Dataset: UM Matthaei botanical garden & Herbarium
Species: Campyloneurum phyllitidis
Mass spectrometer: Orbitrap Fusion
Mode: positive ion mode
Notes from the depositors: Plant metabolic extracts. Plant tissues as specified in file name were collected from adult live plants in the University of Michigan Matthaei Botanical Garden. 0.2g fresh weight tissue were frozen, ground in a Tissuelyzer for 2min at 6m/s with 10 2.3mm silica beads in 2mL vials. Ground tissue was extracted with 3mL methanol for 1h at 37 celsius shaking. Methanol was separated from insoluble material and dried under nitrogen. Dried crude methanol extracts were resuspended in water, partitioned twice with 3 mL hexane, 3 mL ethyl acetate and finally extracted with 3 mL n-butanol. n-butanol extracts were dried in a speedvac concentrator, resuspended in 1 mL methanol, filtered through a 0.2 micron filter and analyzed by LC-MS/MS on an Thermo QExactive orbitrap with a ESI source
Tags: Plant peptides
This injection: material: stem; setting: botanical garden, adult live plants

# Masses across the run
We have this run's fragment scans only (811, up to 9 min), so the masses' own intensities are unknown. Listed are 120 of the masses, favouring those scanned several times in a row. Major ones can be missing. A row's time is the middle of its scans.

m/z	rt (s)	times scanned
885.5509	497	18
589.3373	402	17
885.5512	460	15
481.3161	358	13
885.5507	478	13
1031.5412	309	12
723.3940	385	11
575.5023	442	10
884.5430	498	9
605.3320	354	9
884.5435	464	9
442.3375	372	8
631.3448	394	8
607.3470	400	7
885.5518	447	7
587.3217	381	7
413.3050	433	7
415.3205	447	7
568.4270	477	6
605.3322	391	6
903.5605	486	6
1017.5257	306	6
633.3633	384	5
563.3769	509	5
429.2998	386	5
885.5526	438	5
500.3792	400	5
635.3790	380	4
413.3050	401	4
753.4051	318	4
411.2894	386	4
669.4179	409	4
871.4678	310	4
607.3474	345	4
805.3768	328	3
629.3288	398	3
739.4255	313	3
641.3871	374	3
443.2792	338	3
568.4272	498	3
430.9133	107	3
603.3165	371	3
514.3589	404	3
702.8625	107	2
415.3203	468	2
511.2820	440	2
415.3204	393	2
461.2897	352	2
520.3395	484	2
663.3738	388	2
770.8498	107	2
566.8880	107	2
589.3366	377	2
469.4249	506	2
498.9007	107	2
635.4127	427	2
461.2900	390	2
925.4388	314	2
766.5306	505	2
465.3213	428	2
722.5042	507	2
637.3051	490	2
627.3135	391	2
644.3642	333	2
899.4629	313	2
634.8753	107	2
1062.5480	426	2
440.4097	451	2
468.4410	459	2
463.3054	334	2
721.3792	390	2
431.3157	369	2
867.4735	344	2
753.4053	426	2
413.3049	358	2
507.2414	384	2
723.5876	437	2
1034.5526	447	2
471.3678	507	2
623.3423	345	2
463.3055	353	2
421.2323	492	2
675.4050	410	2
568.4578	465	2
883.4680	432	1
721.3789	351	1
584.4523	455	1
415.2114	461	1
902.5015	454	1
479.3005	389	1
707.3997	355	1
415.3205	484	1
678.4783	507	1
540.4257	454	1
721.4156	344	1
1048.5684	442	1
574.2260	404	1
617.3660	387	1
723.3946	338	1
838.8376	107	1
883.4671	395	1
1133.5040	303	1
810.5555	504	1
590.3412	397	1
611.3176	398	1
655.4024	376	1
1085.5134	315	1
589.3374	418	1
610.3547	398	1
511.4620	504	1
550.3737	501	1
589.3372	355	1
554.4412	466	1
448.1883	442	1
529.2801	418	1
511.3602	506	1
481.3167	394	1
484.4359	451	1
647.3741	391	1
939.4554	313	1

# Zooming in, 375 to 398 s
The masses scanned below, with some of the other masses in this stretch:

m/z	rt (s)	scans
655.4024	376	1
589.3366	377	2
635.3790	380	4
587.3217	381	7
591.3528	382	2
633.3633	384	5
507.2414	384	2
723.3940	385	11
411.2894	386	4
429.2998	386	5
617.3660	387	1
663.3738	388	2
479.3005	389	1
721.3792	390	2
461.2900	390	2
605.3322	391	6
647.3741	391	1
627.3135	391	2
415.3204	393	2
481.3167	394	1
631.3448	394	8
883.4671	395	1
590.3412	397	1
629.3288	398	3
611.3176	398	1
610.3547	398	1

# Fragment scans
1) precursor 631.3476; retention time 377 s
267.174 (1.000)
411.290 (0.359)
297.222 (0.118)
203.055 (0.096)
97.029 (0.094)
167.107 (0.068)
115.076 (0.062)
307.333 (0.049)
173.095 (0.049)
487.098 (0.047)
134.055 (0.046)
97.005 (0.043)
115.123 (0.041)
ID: Ion formula probably C35H51O10+. Another ion of the same compound would help confirm this.
Assigned peaks:
411.290 = C27H39O3+
297.222 = C21H29O+
267.174 = C19H23O+
203.055 = C8H11O6+
173.095 = C12H13O+
167.107 = C10H15O2+
115.076 = C6H11O2+
97.029 = C5H5O2+

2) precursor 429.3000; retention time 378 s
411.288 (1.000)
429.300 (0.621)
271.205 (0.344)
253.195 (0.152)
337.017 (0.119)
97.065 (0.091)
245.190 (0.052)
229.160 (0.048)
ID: C27H41O4+; most likely C27H40O4 as [M+H]+. No structure assigned.
Assigned peaks:
429.300 = C27H41O4+ (precursor)
411.288 = C27H39O3+ loss of H2O
271.205 = C19H27O+ loss of C8H14O3
253.195 = C19H25+ loss of C8H16O4
245.190 = C17H25O+ loss of C10H16O3
229.160 = C16H21O+
97.065 = C6H9O+

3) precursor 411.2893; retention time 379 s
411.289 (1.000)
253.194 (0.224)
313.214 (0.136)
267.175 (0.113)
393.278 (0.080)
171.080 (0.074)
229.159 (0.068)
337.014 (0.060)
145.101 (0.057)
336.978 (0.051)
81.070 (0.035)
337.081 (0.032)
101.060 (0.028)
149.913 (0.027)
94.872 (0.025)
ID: Comes out with scan 2, and together they fit one molecule, C27H40O4, as [M+H]+ there and [M+H-H2O]+ here. That would make the ion C27H39O3+.
Assigned peaks:
411.289 = C27H39O3+ (precursor)
393.278 = C27H37O2+ loss of H2O
267.175 = C19H23O+ loss of C8H16O2
253.194 = C19H25+ loss of C8H14O3
229.159 = C16H21O+ loss of C11H18O2
171.080 = C12H11O+
145.101 = C11H13+
101.060 = C5H9O2+
81.070 = C6H9+

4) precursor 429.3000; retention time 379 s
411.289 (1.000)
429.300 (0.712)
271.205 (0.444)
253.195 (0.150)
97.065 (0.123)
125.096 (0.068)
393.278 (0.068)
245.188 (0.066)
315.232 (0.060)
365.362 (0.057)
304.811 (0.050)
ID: C27H41O4+; most likely C27H40O4 as [M+H]+. No structure assigned. Class: Steroids and steroid derivatives.
Assigned peaks:
429.300 = C27H41O4+ (precursor)
411.289 = C27H39O3+ loss of H2O
393.278 = C27H37O2+ loss of 2 H2O
315.232 = C21H31O2+ loss of C6H10O2
271.205 = C19H27O+ loss of C8H14O3
253.195 = C19H25+ loss of C8H16O4
125.096 = C8H13O+
97.065 = C6H9O+

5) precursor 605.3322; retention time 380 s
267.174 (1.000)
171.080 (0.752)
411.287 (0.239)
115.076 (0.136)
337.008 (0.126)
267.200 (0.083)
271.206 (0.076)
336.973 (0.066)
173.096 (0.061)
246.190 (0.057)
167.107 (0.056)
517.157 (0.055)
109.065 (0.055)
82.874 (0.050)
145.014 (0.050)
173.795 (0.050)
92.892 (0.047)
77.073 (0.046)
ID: Ion formula C33H49O10+; adduct and structure open. This scan alone may not settle the call.
Assigned peaks:
271.206 = C19H27O+
267.174 = C19H23O+
173.096 = C12H13O+
171.080 = C12H11O+
167.107 = C10H15O2+
115.076 = C6H11O2+
109.065 = C7H9O+

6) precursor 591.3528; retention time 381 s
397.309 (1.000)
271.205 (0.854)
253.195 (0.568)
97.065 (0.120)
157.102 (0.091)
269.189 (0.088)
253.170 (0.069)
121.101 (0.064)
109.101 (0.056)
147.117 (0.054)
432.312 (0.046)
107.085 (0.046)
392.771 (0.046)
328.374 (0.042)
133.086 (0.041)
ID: Ion formula probably C33H51O9+.
Assigned peaks:
397.309 = C27H41O2+ loss of C6H10O7
271.205 = C19H27O+
269.189 = C19H25O+
253.195 = C19H25+
157.102 = C12H13+
147.117 = C11H15+
121.101 = C9H13+
109.101 = C8H13+
107.085 = C8H11+
97.065 = C6H9O+

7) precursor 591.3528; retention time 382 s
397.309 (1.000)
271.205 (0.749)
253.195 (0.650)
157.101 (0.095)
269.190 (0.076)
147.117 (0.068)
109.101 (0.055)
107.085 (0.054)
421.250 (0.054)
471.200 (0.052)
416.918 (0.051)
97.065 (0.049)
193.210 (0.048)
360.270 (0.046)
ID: Ion formula probably C33H51O9+.
Assigned peaks:
397.309 = C27H41O2+ loss of C6H10O7
271.205 = C19H27O+
269.190 = C19H25O+
253.195 = C19H25+
157.101 = C12H13+
147.117 = C11H15+
109.101 = C8H13+
107.085 = C8H11+
97.065 = C6H9O+

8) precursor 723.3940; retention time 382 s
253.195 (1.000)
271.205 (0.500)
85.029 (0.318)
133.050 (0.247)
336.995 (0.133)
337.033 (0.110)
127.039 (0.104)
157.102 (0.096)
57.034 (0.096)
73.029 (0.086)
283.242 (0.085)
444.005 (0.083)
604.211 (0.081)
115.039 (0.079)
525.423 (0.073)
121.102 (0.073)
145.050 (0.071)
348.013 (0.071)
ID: Ion formula C38H59O13+; adduct and structure open.
Assigned peaks:
283.242 = C21H31+
271.205 = C19H27O+
253.195 = C19H25+
157.102 = C12H13+
145.050 = C6H9O4+
133.050 = C5H9O4+
127.039 = C6H7O3+
121.102 = C9H13+
115.039 = C5H7O3+
85.029 = C4H5O2+
73.029 = C3H5O2+
57.034 = C3H5O+

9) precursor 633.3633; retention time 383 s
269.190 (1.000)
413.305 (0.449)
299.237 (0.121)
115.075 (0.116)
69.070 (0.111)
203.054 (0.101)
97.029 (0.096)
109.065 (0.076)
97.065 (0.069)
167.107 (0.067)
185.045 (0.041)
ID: C35H53O10+; most likely C35H52O10 as [M+H]+. No structure assigned.
Assigned peaks:
413.305 = C27H41O3+
299.237 = C21H31O+
269.190 = C19H25O+
203.054 = C8H11O6+
185.045 = C8H9O5+
167.107 = C10H15O2+
115.075 = C6H11O2+
109.065 = C7H9O+
97.065 = C6H9O+
97.029 = C5H5O2+
69.070 = C5H9+

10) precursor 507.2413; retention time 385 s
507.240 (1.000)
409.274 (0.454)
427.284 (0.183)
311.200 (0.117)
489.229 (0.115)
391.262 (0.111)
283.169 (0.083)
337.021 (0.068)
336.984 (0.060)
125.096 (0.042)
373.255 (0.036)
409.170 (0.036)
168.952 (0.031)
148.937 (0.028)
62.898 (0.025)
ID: Ion formula C27H39O7S+; adduct and structure open.
Assigned peaks:
507.240 = C27H39O7S+ (precursor)
489.229 = C27H37O6S+ loss of H2O
427.284 = C27H39O4+ loss of SO3
409.274 = C27H37O3+ loss of H2O4S
409.170 = C21H29O6S+ loss of C6H10O
373.255 = C24H37OS+ loss of C3H2O6
311.200 = C21H27O2+ loss of C6H12O5S
283.169 = C19H23O2+
125.096 = C8H13O+

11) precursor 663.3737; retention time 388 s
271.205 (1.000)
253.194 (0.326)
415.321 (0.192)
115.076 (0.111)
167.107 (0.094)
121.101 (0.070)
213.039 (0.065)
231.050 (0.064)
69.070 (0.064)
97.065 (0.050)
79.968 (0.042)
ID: C36H55O11+; most likely C36H54O11 as [M+H]+. No structure assigned.
Ranked candidates for C36H54O11 [M+H]+:
CC1CCC2(OC1)OC1CC3C4CC=C5CC(OC6OC(COC(=O)CC(=O)O)C(O)C(O)C6O)CCC5(C)C4CCC3(C)C1C2C (in silico) (16%)
something else (84%)
Assigned peaks:
415.321 = C27H43O3+
271.205 = C19H27O+
253.194 = C19H25+
231.050 = C9H11O7+
213.039 = C9H9O6+
167.107 = C10H15O2+
121.101 = C9H13+
115.076 = C6H11O2+
97.065 = C6H9O+
69.070 = C5H9+

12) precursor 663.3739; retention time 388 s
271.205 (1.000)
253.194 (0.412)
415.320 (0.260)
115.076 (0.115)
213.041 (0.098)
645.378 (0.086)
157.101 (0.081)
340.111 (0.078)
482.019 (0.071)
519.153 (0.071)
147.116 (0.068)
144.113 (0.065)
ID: C36H55O11+; most likely C36H54O11 as [M+H]+. No structure assigned.
Ranked candidates for C36H54O11 [M+H]+:
CC1CCC2(OC1)OC1CC3C4CC=C5CC(OC6OC(COC(=O)CC(=O)O)C(O)C(O)C6O)CCC5(C)C4CCC3(C)C1C2C (in silico) (16%)
something else (84%)
Assigned peaks:
415.320 = C27H43O3+
271.205 = C19H27O+
253.194 = C19H25+
157.101 = C12H13+
115.076 = C6H11O2+

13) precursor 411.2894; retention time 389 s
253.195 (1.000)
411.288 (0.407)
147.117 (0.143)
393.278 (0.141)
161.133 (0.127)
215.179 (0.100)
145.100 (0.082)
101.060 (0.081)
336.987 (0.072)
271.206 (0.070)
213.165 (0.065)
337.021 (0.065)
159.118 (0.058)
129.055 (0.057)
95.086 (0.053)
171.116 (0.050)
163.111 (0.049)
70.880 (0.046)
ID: Comes out with scan 2, and together they fit one molecule, C27H40O4, as [M+H]+ there and [M+H-H2O]+ here. That would make the ion C27H39O3+.
Assigned peaks:
411.288 = C27H39O3+ (precursor)
393.278 = C27H37O2+ loss of H2O
271.206 = C19H27O+ loss of C8H12O2
253.195 = C19H25+ loss of C8H14O3
215.179 = C16H23+ loss of C11H16O3
213.165 = C16H21+ loss of C11H18O3
171.116 = C13H15+
163.111 = C11H15O+
161.133 = C12H17+
159.118 = C12H15+
147.117 = C11H15+
129.055 = C6H9O3+
101.060 = C5H9O2+
95.086 = C7H11+

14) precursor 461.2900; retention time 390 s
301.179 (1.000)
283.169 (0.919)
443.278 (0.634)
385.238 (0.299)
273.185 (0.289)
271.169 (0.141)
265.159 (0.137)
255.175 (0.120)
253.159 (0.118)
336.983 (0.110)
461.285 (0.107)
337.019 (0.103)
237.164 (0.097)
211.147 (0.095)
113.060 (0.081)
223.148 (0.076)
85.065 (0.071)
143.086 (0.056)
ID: Ion formula C27H41O6+; adduct and structure open.
Assigned peaks:
461.285 = C27H41O6+ (precursor)
443.278 = C27H39O5+ loss of H2O
385.238 = C24H33O4+ loss of C3H8O2
301.179 = C19H25O3+ loss of C8H16O3
283.169 = C19H23O2+ loss of C8H18O4
273.185 = C18H25O2+ loss of C9H16O4
271.169 = C18H23O2+ loss of C9H18O4
255.175 = C18H23O+
253.159 = C18H21O+
237.164 = C18H21+
223.148 = C17H19+
211.147 = C16H19+
143.086 = C11H11+
113.060 = C6H9O2+
85.065 = C5H9O+

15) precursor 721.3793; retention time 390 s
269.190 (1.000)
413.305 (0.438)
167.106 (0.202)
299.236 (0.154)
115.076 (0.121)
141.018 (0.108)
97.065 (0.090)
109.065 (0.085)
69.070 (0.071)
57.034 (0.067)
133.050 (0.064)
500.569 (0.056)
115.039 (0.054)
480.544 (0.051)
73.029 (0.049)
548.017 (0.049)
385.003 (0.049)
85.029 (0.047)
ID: Ion formula probably C38H57O13+. Another ion of the same compound would help confirm this.
Assigned peaks:
413.305 = C27H41O3+
385.003 = C14H9O13+
299.236 = C21H31O+
269.190 = C19H25O+
167.106 = C10H15O2+
141.018 = C6H5O4+
133.050 = C5H9O4+
115.076 = C6H11O2+
115.039 = C5H7O3+
109.065 = C7H9O+
97.065 = C6H9O+
85.029 = C4H5O2+
73.029 = C3H5O2+
69.070 = C5H9+
57.034 = C3H5O+

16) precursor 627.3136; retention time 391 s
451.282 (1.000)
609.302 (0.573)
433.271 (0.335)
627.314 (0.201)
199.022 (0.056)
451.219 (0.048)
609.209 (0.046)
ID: C33H48NaO10+; most likely C33H48O10 as [M+Na]+. No structure assigned.
Assigned peaks:
627.314 = C33H48NaO10+ (precursor)
609.302 = C33H46NaO9+ loss of H2O
451.282 = C27H40NaO4+ loss of C6H8O6
433.271 = C27H38NaO3+ loss of C6H10O7
199.022 = C6H8NaO6+

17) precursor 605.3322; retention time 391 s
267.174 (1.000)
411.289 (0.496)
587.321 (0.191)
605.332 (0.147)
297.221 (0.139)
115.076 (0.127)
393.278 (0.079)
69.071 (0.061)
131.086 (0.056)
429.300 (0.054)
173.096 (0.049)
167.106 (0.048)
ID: Appears at about the same time as scan 16, and the two masses fit one molecule, C33H48O10, as [M+Na]+ there and [M+H]+ here. The ion is then C33H49O10+.
Assigned peaks:
605.332 = C33H49O10+ (precursor)
587.321 = C33H47O9+ loss of H2O
429.300 = C27H41O4+ loss of C6H8O6
411.289 = C27H39O3+ loss of C6H10O7
393.278 = C27H37O2+
297.221 = C21H29O+
267.174 = C19H23O+
173.096 = C12H13O+
167.106 = C10H15O2+
131.086 = C10H11+
115.076 = C6H11O2+
69.071 = C5H9+

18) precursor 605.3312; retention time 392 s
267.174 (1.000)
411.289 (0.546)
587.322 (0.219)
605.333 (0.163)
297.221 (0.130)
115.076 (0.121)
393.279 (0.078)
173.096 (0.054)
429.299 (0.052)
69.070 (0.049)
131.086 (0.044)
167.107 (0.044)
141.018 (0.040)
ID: Comes out with scan 16, and together they fit one molecule, C33H48O10, as [M+Na]+ there and [M+H]+ here. The ion is then C33H49O10+.
Assigned peaks:
605.333 = C33H49O10+ (precursor)
587.322 = C33H47O9+ loss of H2O
429.299 = C27H41O4+ loss of C6H8O6
411.289 = C27H39O3+ loss of C6H10O7
393.279 = C27H37O2+
297.221 = C21H29O+
267.174 = C19H23O+
173.096 = C12H13O+
167.107 = C10H15O2+
141.018 = C6H5O4+
131.086 = C10H11+
115.076 = C6H11O2+
69.070 = C5H9+

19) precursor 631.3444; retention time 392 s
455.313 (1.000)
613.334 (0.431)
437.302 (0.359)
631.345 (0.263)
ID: C33H52NaO10+; most likely C33H52O10 as [M+Na]+. No structure assigned.
Assigned peaks:
631.345 = C33H52NaO10+ (precursor)
613.334 = C33H50NaO9+ loss of H2O
455.313 = C27H44NaO4+ loss of C6H8O6
437.302 = C27H42NaO3+ loss of C6H10O7

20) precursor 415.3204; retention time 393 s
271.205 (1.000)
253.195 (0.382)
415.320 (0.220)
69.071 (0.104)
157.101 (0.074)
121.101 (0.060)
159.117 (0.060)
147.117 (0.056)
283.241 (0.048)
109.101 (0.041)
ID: Neutral formula C27H42O3 ([M+H]+); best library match diosgenin, SMILES C12CC3C4CC=C5CC(O)CCC5(C)C4CCC3(C)C1C(C)C1(CCC(C)CO1)O2.
Assigned peaks:
415.320 = C27H43O3+ (precursor)
283.241 = C21H31+ loss of C6H12O3
271.205 = C19H27O+ loss of C8H16O2
253.195 = C19H25+ loss of C8H18O3
159.117 = C12H15+
157.101 = C12H13+
147.117 = C11H15+
121.101 = C9H13+
109.101 = C8H13+

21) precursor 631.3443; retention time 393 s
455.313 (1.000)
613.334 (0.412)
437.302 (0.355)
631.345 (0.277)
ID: C33H52NaO10+; most likely C33H52O10 as [M+Na]+. No structure assigned.
Assigned peaks:
631.345 = C33H52NaO10+ (precursor)
613.334 = C33H50NaO9+ loss of H2O
455.313 = C27H44NaO4+ loss of C6H8O6
437.302 = C27H42NaO3+ loss of C6H10O7

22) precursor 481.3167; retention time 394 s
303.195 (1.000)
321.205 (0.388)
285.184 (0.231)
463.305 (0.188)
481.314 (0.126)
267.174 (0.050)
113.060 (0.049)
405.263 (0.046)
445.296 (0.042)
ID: C27H45O7+; most likely C27H44O7 as [M+H]+. No structure assigned.
Assigned peaks:
481.314 = C27H45O7+ (precursor)
463.305 = C27H43O6+ loss of H2O
445.296 = C27H41O5+ loss of 2 H2O
405.263 = C24H37O5+ loss of C3H8O2
321.205 = C19H29O4+ loss of C8H16O3
303.195 = C19H27O3+ loss of C8H18O4
113.060 = C6H9O2+

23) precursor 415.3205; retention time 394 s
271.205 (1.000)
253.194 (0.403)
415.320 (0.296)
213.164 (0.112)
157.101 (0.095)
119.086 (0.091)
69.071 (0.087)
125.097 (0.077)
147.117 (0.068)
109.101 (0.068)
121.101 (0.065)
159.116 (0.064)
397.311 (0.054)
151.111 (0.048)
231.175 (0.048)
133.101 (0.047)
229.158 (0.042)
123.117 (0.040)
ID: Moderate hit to diosgenin, CC1CCC2(OC1)OC1CC3C4CC=C5CC(O)CCC5(C)C4CCC3(C)C1C2C; C27H42O3 as [M+H]+. The formula is firmer than the structure.
Assigned peaks:
415.320 = C27H43O3+ (precursor)
271.205 = C19H27O+ loss of C8H16O2
253.194 = C19H25+ loss of C8H18O3
213.164 = C16H21+
159.116 = C12H15+
157.101 = C12H13+
151.111 = C10H15O+
147.117 = C11H15+
133.101 = C10H13+
125.097 = C8H13O+
123.117 = C9H15+
121.101 = C9H13+
119.086 = C9H11+
109.101 = C8H13+

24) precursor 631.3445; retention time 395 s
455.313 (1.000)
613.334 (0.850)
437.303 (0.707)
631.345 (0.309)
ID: C33H52NaO10+; most likely C33H52O10 as [M+Na]+. No structure assigned.
Assigned peaks:
631.345 = C33H52NaO10+ (precursor)
613.334 = C33H50NaO9+ loss of H2O
455.313 = C27H44NaO4+ loss of C6H8O6
437.303 = C27H42NaO3+ loss of C6H10O7

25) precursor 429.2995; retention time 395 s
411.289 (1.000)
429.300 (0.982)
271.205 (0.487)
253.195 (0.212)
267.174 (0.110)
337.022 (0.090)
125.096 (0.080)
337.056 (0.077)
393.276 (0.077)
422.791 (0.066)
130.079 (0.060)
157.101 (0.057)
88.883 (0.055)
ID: Ion formula C27H41O4+; adduct and structure open.
Assigned peaks:
429.300 = C27H41O4+ (precursor)
411.289 = C27H39O3+ loss of H2O
271.205 = C19H27O+ loss of C8H14O3
267.174 = C19H23O+ loss of C8H18O3
253.195 = C19H25+ loss of C8H16O4
157.101 = C12H13+
125.096 = C8H13O+

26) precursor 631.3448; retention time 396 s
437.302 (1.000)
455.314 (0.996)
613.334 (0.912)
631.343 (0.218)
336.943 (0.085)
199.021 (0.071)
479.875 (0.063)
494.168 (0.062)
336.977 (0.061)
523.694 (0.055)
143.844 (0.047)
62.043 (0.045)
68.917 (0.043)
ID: C33H52NaO10+; most likely C33H52O10 as [M+Na]+. No structure assigned.
Assigned peaks:
631.343 = C33H52NaO10+ (precursor)
613.334 = C33H50NaO9+ loss of H2O
455.314 = C27H44NaO4+ loss of C6H8O6
437.302 = C27H42NaO3+ loss of C6H10O7
199.021 = C6H8NaO6+

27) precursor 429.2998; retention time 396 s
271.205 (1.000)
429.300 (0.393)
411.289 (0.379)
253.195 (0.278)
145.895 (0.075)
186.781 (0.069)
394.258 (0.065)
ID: Ion formula C27H41O4+; adduct and structure open.
Assigned peaks:
429.300 = C27H41O4+ (precursor)
411.289 = C27H39O3+ loss of H2O
271.205 = C19H27O+ loss of C8H14O3
253.195 = C19H25+ loss of C8H16O4

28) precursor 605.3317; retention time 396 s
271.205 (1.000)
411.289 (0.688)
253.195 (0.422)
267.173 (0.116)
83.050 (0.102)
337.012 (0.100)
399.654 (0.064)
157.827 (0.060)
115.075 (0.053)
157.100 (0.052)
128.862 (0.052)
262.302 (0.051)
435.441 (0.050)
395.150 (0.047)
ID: Appears at about the same time as scan 16, and together they fit one molecule, C33H48O10, as [M+Na]+ there and [M+H]+ here. So this ion is probably C33H49O10+.
Assigned peaks:
411.289 = C27H39O3+ loss of C6H10O7
271.205 = C19H27O+
267.173 = C19H23O+
253.195 = C19H25+
115.075 = C6H11O2+
83.050 = C5H7O+

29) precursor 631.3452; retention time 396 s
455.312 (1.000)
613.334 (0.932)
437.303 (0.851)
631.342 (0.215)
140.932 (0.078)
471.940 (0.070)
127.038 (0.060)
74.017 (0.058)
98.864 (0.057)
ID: C33H52NaO10+; most likely C33H52O10 as [M+Na]+. No structure assigned.
Assigned peaks:
631.342 = C33H52NaO10+ (precursor)
613.334 = C33H50NaO9+ loss of H2O
455.312 = C27H44NaO4+ loss of C6H8O6
437.303 = C27H42NaO3+ loss of C6H10O7
127.038 = C6H7O3+

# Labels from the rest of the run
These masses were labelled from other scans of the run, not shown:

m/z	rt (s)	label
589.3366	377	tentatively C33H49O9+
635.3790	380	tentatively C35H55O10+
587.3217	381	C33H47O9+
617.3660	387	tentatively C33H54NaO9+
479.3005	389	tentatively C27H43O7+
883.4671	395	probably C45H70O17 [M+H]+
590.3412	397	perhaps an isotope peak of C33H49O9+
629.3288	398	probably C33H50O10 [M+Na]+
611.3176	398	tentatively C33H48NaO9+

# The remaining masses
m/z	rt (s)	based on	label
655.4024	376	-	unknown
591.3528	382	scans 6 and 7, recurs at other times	tentatively C33H51O9+ (perhaps background, or a peak's tail)
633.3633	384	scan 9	probably C35H52O10 [M+H]+
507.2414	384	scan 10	C27H39O7S+
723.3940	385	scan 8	C38H59O13+
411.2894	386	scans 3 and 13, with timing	probably [M+H-H2O]+ of the molecule that gives 429.2998 (C27H40O4)
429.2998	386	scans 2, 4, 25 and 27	probably C27H40O4 [M+H]+
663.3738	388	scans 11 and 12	probably C36H54O11 [M+H]+
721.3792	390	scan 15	tentatively C38H57O13+
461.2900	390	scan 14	C27H41O6+
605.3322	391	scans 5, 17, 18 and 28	probably C33H48O10 [M+H]+
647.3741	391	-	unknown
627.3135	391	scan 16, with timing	probably [M+Na]+ of the molecule that gives 605.3322 (C33H48O10)
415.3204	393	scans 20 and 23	putatively diosgenin, C27H42O3 [M+H]+
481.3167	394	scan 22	probably C27H44O7 [M+H]+
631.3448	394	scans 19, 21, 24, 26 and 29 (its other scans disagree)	probably C33H52O10 [M+Na]+
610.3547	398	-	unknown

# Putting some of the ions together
- At 386 s, 2 masses probably come from one molecule, C27H40O4: 429.2998 [M+H]+ and 411.2894 [M+H-H2O]+.
- At 391 s, 2 masses probably come from one molecule, C33H48O10: 605.3322 [M+H]+ and 627.3135 [M+Na]+.